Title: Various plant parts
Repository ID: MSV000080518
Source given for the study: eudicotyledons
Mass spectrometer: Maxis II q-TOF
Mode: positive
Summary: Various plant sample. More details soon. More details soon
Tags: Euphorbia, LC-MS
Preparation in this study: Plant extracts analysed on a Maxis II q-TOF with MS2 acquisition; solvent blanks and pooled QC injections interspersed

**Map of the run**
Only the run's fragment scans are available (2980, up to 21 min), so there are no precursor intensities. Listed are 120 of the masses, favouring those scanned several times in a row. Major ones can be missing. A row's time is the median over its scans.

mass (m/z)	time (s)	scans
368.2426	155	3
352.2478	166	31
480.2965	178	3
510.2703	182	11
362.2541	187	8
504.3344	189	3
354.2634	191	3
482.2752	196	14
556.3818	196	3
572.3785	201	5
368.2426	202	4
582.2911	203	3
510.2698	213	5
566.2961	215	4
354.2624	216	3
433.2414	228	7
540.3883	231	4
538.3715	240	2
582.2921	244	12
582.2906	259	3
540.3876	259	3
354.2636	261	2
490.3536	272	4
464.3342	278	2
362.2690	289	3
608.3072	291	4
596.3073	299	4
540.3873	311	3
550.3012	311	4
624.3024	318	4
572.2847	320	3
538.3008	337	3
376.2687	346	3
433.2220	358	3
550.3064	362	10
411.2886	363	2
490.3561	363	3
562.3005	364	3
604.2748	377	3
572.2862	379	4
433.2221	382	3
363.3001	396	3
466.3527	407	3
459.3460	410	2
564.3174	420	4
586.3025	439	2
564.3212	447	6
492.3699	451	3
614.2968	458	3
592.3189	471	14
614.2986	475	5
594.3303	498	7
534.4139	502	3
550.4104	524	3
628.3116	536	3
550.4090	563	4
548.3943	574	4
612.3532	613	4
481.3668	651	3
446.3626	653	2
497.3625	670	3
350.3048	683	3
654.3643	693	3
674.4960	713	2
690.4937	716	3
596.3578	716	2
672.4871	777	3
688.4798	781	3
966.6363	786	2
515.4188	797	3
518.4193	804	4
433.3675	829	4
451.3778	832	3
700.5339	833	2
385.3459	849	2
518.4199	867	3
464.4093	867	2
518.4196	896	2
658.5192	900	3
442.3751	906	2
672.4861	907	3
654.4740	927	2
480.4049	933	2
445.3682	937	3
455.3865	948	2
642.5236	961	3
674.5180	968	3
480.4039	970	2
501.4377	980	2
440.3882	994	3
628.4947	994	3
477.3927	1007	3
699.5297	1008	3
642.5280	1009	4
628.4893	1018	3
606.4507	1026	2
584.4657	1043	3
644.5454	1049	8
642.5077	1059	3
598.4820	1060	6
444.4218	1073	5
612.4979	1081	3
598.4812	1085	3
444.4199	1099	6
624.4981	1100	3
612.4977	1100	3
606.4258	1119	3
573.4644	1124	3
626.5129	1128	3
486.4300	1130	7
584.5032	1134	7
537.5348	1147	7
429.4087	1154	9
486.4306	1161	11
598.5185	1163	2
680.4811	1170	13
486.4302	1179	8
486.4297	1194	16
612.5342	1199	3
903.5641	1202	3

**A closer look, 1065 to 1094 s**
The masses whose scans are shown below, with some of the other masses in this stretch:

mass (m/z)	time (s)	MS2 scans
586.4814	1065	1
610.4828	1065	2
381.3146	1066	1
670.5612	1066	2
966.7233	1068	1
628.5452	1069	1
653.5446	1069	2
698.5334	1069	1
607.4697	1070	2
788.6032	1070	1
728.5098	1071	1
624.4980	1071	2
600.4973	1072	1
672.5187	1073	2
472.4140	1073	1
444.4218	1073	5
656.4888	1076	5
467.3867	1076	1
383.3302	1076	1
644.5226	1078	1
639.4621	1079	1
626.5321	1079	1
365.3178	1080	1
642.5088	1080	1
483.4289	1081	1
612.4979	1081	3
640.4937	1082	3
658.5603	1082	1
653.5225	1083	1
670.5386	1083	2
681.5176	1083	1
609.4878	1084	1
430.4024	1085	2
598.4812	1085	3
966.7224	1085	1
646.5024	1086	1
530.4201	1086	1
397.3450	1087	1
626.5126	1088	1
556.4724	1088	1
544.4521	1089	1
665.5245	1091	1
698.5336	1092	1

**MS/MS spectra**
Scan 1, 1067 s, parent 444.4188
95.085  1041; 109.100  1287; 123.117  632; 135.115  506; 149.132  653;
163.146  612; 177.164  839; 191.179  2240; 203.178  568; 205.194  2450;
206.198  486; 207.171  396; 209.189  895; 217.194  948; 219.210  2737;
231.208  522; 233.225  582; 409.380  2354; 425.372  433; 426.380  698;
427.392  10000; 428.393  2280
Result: Ion formula C30H54NO+; adduct and structure open. This scan alone may not settle the call. (p = 0.98).
Chance of each structure for C30H50O [M+NH4]+:
beta-amyrin, CC1(C)CCC2(C)CCC3(C)C(=CCC4C5(C)CCC(O)C(C)(C)C5CCC43C)C2C1, p=0.20
CC(C)C1=C2CCC3(C)C(CCC4C5(C)CCC(O)C(C)(C)C5CCC43C)C2(C)CC1, p=0.04
other, p=0.76
Peak formulas, by exact mass:
95.085 C7H11+
109.100 C8H13+
177.164 C13H21+
205.194 C15H25+
209.189 C14H25O+
217.194 C16H25+
219.210 C16H27+
231.208 C17H27+
233.225 C17H29+
409.380 C30H49+
427.392 C30H51O+

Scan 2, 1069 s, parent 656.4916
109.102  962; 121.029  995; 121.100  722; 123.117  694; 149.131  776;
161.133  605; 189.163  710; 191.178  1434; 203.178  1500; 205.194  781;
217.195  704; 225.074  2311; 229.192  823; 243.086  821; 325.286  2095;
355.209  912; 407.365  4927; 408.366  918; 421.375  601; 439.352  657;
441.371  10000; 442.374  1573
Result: Ion formula probably C40H66NO6+. (p = 0.75).
Peak formulas, by exact mass:
109.102 C8H13+
121.029 C7H5O2+
205.194 C15H25+
217.195 C16H25+
225.074 C11H13O5+
229.192 C17H25+
243.086 C11H15O6+
325.286 C24H37+
407.365 C30H47+
439.352 C30H47O2+
441.371 C30H49O2+

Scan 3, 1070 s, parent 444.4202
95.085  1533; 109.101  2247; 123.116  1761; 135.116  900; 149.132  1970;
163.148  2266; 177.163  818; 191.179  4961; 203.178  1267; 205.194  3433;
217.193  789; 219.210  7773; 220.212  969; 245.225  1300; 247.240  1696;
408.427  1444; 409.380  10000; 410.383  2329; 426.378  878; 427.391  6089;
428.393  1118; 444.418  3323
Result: Ion C30H54NO+, likely [M+NH4]+ of C30H50O; structure open. This scan alone may not settle the call. (p = 0.72).
Peak formulas, by exact mass:
95.085 C7H11+
109.101 C8H13+
177.163 C13H21+
205.194 C15H25+
217.193 C16H25+
219.210 C16H27+
245.225 C18H29+
247.240 C18H31+
409.380 C30H49+
427.391 C30H51O+
444.418 C30H54NO+ (precursor)

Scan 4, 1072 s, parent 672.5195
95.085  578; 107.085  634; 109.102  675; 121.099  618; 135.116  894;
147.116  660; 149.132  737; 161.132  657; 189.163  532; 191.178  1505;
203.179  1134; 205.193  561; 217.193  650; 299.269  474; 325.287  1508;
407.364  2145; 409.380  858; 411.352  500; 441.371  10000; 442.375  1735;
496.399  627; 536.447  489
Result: Ion C41H70NO6+, likely [M+NH4]+ of C41H66O6; structure open. (p = 0.83).
Peak formulas, by exact mass:
95.085 C7H11+
107.085 C8H11+
109.102 C8H13+
147.116 C11H15+
205.193 C15H25+
217.193 C16H25+
325.287 C24H37+
407.364 C30H47+
409.380 C30H49+
441.371 C30H49O2+
496.399 C29H54NO5+
536.447 C36H58NO2+

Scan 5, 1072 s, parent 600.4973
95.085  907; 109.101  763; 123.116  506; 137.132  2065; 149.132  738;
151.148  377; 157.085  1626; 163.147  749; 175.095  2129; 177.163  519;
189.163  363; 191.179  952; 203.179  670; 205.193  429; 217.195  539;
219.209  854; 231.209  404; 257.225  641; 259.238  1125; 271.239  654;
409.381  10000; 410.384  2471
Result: Ion C38H66NO4+, likely [M+NH4]+ of C38H62O4; structure open. (p = 0.99).
Peak formulas, by exact mass:
95.085 C7H11+
109.101 C8H13+
137.132 C10H17+
157.085 C8H13O3+
175.095 C8H15O4+
177.163 C13H21+
205.193 C15H25+
217.195 C16H25+
219.209 C16H27+
231.209 C17H27+
257.225 C19H29+
259.238 C19H31+
271.239 C20H31+
409.381 C30H49+

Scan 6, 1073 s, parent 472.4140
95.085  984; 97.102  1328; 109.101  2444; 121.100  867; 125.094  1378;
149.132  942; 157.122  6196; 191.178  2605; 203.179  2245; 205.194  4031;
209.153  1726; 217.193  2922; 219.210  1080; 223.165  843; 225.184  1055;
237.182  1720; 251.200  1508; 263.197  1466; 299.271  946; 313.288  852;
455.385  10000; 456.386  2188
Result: Ion formula probably C31H54NO2+. (p = 0.52).
Peak formulas, by exact mass:
95.085 C7H11+
97.102 C7H13+
109.101 C8H13+
157.122 C9H17O2+
205.194 C15H25+
209.153 C13H21O2+
217.193 C16H25+
219.210 C16H27+
225.184 C14H25O2+
237.182 C15H25O2+
251.200 C16H27O2+
263.197 C17H27O2+
299.271 C22H35+
313.288 C23H37+
455.385 C31H51O2+

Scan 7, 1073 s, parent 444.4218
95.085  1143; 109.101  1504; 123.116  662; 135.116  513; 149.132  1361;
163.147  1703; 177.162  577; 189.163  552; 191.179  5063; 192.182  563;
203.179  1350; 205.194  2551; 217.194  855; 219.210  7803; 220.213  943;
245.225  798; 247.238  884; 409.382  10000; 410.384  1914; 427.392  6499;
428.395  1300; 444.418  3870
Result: Ion formula C30H54NO+; adduct and structure open. This scan alone may not settle the call. (p = 0.96).
Chance of each structure for C30H50O [M+NH4]+:
beta-amyrin, CC1(C)CCC2(C)CCC3(C)C(=CCC4C5(C)CCC(O)C(C)(C)C5CCC43C)C2C1, p=0.20
CC(C)C1=C2CCC3(C)C(CCC4C5(C)CCC(O)C(C)(C)C5CCC43C)C2(C)CC1, p=0.04
other, p=0.76
Peak formulas, by exact mass:
95.085 C7H11+
109.101 C8H13+
177.162 C13H21+
205.194 C15H25+
217.194 C16H25+
219.210 C16H27+
245.225 C18H29+
409.382 C30H49+
427.392 C30H51O+
444.418 C30H54NO+ (precursor)

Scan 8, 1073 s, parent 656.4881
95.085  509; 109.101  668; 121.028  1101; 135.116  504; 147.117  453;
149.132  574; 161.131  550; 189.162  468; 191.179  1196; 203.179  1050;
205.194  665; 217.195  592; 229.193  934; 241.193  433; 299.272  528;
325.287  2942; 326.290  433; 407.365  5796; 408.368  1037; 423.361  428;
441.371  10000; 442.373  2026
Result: Ion formula probably C40H66NO6+. (p = 0.75).
Peak formulas, by exact mass:
95.085 C7H11+
109.101 C8H13+
121.028 C7H5O2+
147.117 C11H15+
205.194 C15H25+
217.195 C16H25+
229.193 C17H25+
241.193 C18H25+
299.272 C22H35+
325.287 C24H37+
407.365 C30H47+
423.361 C30H47O+
441.371 C30H49O2+

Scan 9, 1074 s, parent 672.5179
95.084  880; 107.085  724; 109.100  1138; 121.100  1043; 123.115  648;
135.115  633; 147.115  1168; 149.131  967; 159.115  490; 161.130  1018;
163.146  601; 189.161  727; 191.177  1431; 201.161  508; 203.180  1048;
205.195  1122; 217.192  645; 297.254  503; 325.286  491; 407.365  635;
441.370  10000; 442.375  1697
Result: Ion C41H70NO6+, likely [M+NH4]+ of C41H66O6; structure open. (p = 0.83).
Peak formulas, by exact mass:
95.084 C7H11+
107.085 C8H11+
109.100 C8H13+
147.115 C11H15+
159.115 C12H15+
201.161 C15H21+
205.195 C15H25+
217.192 C16H25+
297.254 C22H33+
325.286 C24H37+
407.365 C30H47+
441.370 C30H49O2+

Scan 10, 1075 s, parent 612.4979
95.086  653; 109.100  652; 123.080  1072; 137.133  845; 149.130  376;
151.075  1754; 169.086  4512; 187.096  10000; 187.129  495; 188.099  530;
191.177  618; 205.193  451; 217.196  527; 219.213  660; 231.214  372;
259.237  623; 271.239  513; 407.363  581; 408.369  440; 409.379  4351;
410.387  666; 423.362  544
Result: Ion C39H66NO4+, likely [M+NH4]+ of C39H62O4; structure open. (p = 0.75).
Peak formulas, by exact mass:
95.086 C7H11+
109.100 C8H13+
123.080 C8H11O+
137.133 C10H17+
151.075 C9H11O2+
169.086 C9H13O3+
187.096 C9H15O4+
205.193 C15H25+
217.196 C16H25+
219.213 C16H27+
271.239 C20H31+
407.363 C30H47+
409.379 C30H49+
423.362 C30H47O+

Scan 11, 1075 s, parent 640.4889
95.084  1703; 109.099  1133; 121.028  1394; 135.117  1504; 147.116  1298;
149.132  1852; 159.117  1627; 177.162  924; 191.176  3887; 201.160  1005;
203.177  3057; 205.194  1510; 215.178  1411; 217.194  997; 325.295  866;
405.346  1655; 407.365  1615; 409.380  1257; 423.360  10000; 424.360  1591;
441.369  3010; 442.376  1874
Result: Ion C40H66NO5+, likely [M+NH4]+ of C40H62O5; structure open. (p = 0.83).
Peak formulas, by exact mass:
95.084 C7H11+
109.099 C8H13+
121.028 C7H5O2+
147.116 C11H15+
159.117 C12H15+
177.162 C13H21+
205.194 C15H25+
215.178 C16H23+
217.194 C16H25+
407.365 C30H47+
409.380 C30H49+
423.360 C30H47O+
424.360 C29H46NO+
441.369 C30H49O2+

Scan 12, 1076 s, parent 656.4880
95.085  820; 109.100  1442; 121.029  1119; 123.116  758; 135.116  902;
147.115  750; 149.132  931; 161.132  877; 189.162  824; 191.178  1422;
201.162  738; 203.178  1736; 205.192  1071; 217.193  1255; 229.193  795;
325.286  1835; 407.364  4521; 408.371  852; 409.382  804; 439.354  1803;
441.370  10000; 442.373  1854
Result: Ion formula probably C40H66NO6+. (p = 0.75).
Peak formulas, by exact mass:
95.085 C7H11+
109.100 C8H13+
121.029 C7H5O2+
147.115 C11H15+
201.162 C15H21+
205.192 C15H25+
217.193 C16H25+
229.193 C17H25+
325.286 C24H37+
407.364 C30H47+
409.382 C30H49+
439.354 C30H47O2+
441.370 C30H49O2+

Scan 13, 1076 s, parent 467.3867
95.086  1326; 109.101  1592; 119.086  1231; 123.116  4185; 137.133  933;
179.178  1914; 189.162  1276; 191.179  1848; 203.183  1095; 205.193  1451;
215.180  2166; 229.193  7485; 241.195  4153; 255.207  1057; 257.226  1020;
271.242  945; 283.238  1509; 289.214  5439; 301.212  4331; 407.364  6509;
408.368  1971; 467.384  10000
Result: Ion formula C32H51O2+; adduct and structure open. (p = 0.98).
Peak formulas, by exact mass:
95.086 C7H11+
109.101 C8H13+
119.086 C9H11+
137.133 C10H17+
179.178 C13H23+
205.193 C15H25+
215.180 C16H23+
229.193 C17H25+
241.195 C18H25+
257.226 C19H29+
271.242 C20H31+
289.214 C19H29O2+
301.212 C20H29O2+
407.364 C30H47+
467.384 C32H51O2+ (precursor)

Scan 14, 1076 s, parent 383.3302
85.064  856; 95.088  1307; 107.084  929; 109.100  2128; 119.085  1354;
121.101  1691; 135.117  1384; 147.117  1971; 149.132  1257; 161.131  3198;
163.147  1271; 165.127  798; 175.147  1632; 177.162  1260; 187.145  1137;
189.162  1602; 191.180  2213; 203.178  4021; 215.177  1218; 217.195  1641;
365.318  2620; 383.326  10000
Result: Ion formula C27H43O+; adduct and structure open. (p = 0.99).
Peak formulas, by exact mass:
85.064 C5H9O+
107.084 C8H11+
109.100 C8H13+
119.085 C9H11+
147.117 C11H15+
165.127 C11H17O+
175.147 C13H19+
177.162 C13H21+
215.177 C16H23+
217.195 C16H25+
365.318 C27H41+
383.326 C27H43O+ (precursor)

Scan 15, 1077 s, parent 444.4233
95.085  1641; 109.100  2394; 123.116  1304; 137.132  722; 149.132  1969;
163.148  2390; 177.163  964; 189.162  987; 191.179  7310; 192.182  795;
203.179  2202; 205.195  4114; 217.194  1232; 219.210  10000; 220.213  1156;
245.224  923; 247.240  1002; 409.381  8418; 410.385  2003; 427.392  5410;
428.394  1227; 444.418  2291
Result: Ion formula C30H54NO+; adduct and structure open. This scan alone may not settle the call. (p = 0.96).
Chance of each structure for C30H50O [M+NH4]+:
beta-amyrin, CC1(C)CCC2(C)CCC3(C)C(=CCC4C5(C)CCC(O)C(C)(C)C5CCC43C)C2C1, p=0.20
CC(C)C1=C2CCC3(C)C(CCC4C5(C)CCC(O)C(C)(C)C5CCC43C)C2(C)CC1, p=0.04
other, p=0.76
Peak formulas, by exact mass:
95.085 C7H11+
109.100 C8H13+
137.132 C10H17+
177.163 C13H21+
205.195 C15H25+
217.194 C16H25+
219.210 C16H27+
245.224 C18H29+
247.240 C18H31+
409.381 C30H49+
427.392 C30H51O+
444.418 C30H54NO+ (precursor)

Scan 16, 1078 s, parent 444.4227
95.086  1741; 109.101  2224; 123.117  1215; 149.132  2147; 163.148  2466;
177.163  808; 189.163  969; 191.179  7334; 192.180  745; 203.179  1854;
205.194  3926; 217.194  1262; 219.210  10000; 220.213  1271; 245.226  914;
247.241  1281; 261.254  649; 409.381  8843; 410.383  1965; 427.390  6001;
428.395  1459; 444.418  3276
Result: Ion C30H54NO+, likely [M+NH4]+ of C30H50O; structure open. This scan alone may not settle the call. (p = 0.72).
Peak formulas, by exact mass:
95.086 C7H11+
109.101 C8H13+
177.163 C13H21+
205.194 C15H25+
217.194 C16H25+
219.210 C16H27+
245.226 C18H29+
247.241 C18H31+
261.254 C19H33+
409.381 C30H49+
427.390 C30H51O+
444.418 C30H54NO+ (precursor)

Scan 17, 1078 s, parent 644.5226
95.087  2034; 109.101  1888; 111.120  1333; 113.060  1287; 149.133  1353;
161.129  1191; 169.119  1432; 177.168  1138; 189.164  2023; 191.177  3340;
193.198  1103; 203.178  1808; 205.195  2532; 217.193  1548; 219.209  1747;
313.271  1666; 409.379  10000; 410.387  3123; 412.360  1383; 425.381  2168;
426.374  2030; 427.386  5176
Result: Ion formula probably C40H70NO5+. (p = 0.80).
Peak formulas, by exact mass:
95.087 C7H11+
109.101 C8H13+
113.060 C6H9O2+
205.195 C15H25+
217.193 C16H25+
219.209 C16H27+
313.271 C19H37O3+
409.379 C30H49+
412.360 C28H46NO+
425.381 C30H49O+
426.374 C29H48NO+

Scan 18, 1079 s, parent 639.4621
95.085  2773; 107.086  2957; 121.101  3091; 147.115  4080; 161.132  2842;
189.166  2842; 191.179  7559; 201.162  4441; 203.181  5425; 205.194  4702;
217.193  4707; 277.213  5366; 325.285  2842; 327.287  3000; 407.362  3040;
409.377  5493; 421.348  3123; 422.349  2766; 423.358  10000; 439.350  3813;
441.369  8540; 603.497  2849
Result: Ion formula probably C40H63O6+. (p = 0.54).
Peak formulas, by exact mass:
95.085 C7H11+
107.086 C8H11+
147.115 C11H15+
201.162 C15H21+
205.194 C15H25+
217.193 C16H25+
277.213 C18H29O2+
325.285 C24H37+
327.287 C20H39O3+
407.362 C30H47+
423.358 C30H47O+
441.369 C30H49O2+

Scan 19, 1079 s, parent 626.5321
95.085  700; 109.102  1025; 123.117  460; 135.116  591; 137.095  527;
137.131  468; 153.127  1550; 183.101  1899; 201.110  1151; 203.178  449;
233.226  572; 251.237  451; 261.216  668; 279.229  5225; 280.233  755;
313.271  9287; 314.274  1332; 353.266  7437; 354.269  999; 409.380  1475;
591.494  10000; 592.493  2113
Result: Ion formula C37H72NO6+; adduct and structure open. This scan alone may not settle the call. (p = 0.94).
Peak formulas, by exact mass:
95.085 C7H11+
109.102 C8H13+
137.095 C9H13O+
137.131 C10H17+
153.127 C10H17O+
183.101 C10H15O3+
201.110 C10H17O4+
233.226 C17H29+
251.237 C17H31O+
279.229 C18H31O2+
313.271 C19H37O3+
353.266 C21H37O4+
591.494 C37H67O5+
592.493 C36H66NO5+

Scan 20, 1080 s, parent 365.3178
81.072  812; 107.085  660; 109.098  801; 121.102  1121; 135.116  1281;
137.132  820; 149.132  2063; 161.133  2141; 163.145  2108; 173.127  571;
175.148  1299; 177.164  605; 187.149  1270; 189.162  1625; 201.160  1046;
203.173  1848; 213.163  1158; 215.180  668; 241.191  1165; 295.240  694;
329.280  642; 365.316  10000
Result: Ion formula probably C27H41+. This ion alone may not settle the call. (p = 0.60).
Peak formulas, by exact mass:
107.085 C8H11+
137.132 C10H17+
175.148 C13H19+
177.164 C13H21+
187.149 C14H19+
213.163 C16H21+
215.180 C16H23+
295.240 C22H31+
365.316 C27H41+ (precursor)

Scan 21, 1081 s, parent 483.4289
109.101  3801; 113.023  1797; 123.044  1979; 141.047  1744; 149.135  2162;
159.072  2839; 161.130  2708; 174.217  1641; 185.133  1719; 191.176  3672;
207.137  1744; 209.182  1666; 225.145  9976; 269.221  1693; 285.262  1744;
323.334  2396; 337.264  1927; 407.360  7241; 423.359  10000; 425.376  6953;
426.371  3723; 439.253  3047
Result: Ion formula probably C32H55N2O+. This scan alone may not settle the call. Some main peaks are unassigned, so the spectrum may be mixed.

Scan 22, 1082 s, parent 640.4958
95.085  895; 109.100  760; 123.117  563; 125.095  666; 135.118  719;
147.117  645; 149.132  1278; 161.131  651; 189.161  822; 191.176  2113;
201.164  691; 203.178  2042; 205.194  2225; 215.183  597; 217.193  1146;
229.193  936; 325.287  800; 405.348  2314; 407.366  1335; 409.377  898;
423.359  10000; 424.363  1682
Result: Ion C40H66NO5+, likely [M+NH4]+ of C40H62O5; structure open. (p = 0.85).
Peak formulas, by exact mass:
95.085 C7H11+
109.100 C8H13+
125.095 C8H13O+
147.117 C11H15+
201.164 C15H21+
205.194 C15H25+
217.193 C16H25+
229.193 C17H25+
325.287 C24H37+
405.348 C30H45+
407.366 C30H47+
409.377 C30H49+
423.359 C30H47O+

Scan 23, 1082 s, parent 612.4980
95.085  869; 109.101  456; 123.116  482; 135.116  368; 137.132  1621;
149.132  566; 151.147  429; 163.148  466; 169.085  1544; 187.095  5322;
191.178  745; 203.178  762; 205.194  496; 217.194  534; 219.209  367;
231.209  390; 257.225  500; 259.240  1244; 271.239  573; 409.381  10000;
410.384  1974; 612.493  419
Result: Ion C39H66NO4+, likely [M+NH4]+ of C39H62O4; structure open. (p = 0.87).
Peak formulas, by exact mass:
95.085 C7H11+
109.101 C8H13+
137.132 C10H17+
151.147 C11H19+
169.085 C9H13O3+
187.095 C9H15O4+
205.194 C15H25+
217.194 C16H25+
257.225 C19H29+
259.240 C19H31+
271.239 C20H31+
409.381 C30H49+
612.493 C39H66NO4+ (precursor)

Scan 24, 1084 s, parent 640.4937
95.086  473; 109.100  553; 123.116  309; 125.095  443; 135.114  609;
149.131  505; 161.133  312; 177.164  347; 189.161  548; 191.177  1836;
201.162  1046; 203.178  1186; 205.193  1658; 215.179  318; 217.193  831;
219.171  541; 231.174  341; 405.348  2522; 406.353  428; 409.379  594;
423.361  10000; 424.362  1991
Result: Ion C40H66NO5+, likely [M+NH4]+ of C40H62O5; structure open. (p = 0.85).
Peak formulas, by exact mass:
95.086 C7H11+
109.100 C8H13+
125.095 C8H13O+
201.162 C15H21+
205.193 C15H25+
217.193 C16H25+
405.348 C30H45+
409.379 C30H49+
423.361 C30H47O+

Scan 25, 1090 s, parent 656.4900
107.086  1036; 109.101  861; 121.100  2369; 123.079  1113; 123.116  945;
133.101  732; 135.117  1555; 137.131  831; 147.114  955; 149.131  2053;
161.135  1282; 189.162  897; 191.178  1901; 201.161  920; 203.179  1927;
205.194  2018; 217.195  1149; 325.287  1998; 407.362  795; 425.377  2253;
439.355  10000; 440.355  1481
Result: Ion C40H66NO6+, likely [M+NH4]+ of C40H62O6; structure open. (p = 0.90).
Peak formulas, by exact mass:
107.086 C8H11+
109.101 C8H13+
123.079 C8H11O+
133.101 C10H13+
137.131 C10H17+
201.161 C15H21+
205.194 C15H25+
217.195 C16H25+
325.287 C24H37+
407.362 C30H47+
425.377 C30H49O+
439.355 C30H47O2+
440.355 C29H46NO2+

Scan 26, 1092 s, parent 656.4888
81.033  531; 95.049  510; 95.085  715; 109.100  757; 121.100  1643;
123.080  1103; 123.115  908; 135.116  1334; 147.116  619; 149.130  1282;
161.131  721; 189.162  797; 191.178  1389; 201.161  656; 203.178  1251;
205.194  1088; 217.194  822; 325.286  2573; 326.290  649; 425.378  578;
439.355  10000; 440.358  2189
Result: Ion C40H66NO6+, likely [M+NH4]+ of C40H62O6; structure open. (p = 0.91).
Peak formulas, by exact mass:
81.033 C5H5O+
95.049 C6H7O+
95.085 C7H11+
109.100 C8H13+
123.080 C8H11O+
147.116 C11H15+
201.161 C15H21+
205.194 C15H25+
217.194 C16H25+
325.286 C24H37+
425.378 C30H49O+
439.355 C30H47O2+

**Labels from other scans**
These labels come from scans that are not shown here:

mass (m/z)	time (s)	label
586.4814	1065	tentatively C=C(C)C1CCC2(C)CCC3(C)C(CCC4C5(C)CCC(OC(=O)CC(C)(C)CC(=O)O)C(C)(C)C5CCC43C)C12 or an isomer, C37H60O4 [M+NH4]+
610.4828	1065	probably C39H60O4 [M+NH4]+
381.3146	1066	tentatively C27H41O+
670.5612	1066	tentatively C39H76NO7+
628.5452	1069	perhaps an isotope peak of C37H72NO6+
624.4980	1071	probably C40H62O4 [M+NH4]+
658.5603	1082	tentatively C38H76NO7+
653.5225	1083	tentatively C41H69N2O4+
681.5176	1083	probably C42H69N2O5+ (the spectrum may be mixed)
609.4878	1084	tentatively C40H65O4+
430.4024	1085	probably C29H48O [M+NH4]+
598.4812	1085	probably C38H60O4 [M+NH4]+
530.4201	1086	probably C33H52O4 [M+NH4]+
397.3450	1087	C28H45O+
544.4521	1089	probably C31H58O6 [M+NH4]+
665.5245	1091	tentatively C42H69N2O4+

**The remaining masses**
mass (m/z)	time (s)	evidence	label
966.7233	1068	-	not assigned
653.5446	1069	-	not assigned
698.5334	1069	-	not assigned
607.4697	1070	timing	probably [M+H]+ of the molecule that gives 624.4980 (C40H62O4)
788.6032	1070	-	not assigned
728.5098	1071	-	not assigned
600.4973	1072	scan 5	probably C38H62O4 [M+NH4]+
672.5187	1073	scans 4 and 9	probably C41H66O6 [M+NH4]+
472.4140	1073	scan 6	tentatively C31H54NO2+
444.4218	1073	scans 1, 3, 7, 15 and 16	probably C30H50O [M+NH4]+
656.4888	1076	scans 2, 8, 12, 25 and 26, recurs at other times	probably C40H62O6 [M+NH4]+ (perhaps background, or a peak's tail)
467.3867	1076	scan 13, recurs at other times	C32H51O2+ (perhaps background, or a peak's tail)
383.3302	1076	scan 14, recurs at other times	C27H43O+ (perhaps background, or a peak's tail)
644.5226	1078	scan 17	tentatively C40H70NO5+
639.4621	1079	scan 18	tentatively C40H63O6+
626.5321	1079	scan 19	probably C37H72NO6+
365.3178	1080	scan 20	tentatively C27H41+
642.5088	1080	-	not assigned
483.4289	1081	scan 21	tentatively C32H55N2O+ (the spectrum may be mixed)
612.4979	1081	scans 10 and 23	probably C39H62O4 [M+NH4]+
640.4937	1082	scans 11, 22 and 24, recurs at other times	probably C40H62O5 [M+NH4]+ (perhaps background, or a peak's tail)
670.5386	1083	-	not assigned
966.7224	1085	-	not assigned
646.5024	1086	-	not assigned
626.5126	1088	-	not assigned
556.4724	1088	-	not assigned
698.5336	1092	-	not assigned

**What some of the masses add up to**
- At 1071 s, 2 masses probably come from one molecule, C40H62O4: 624.4980 [M+NH4]+ and 607.4697 [M+H]+.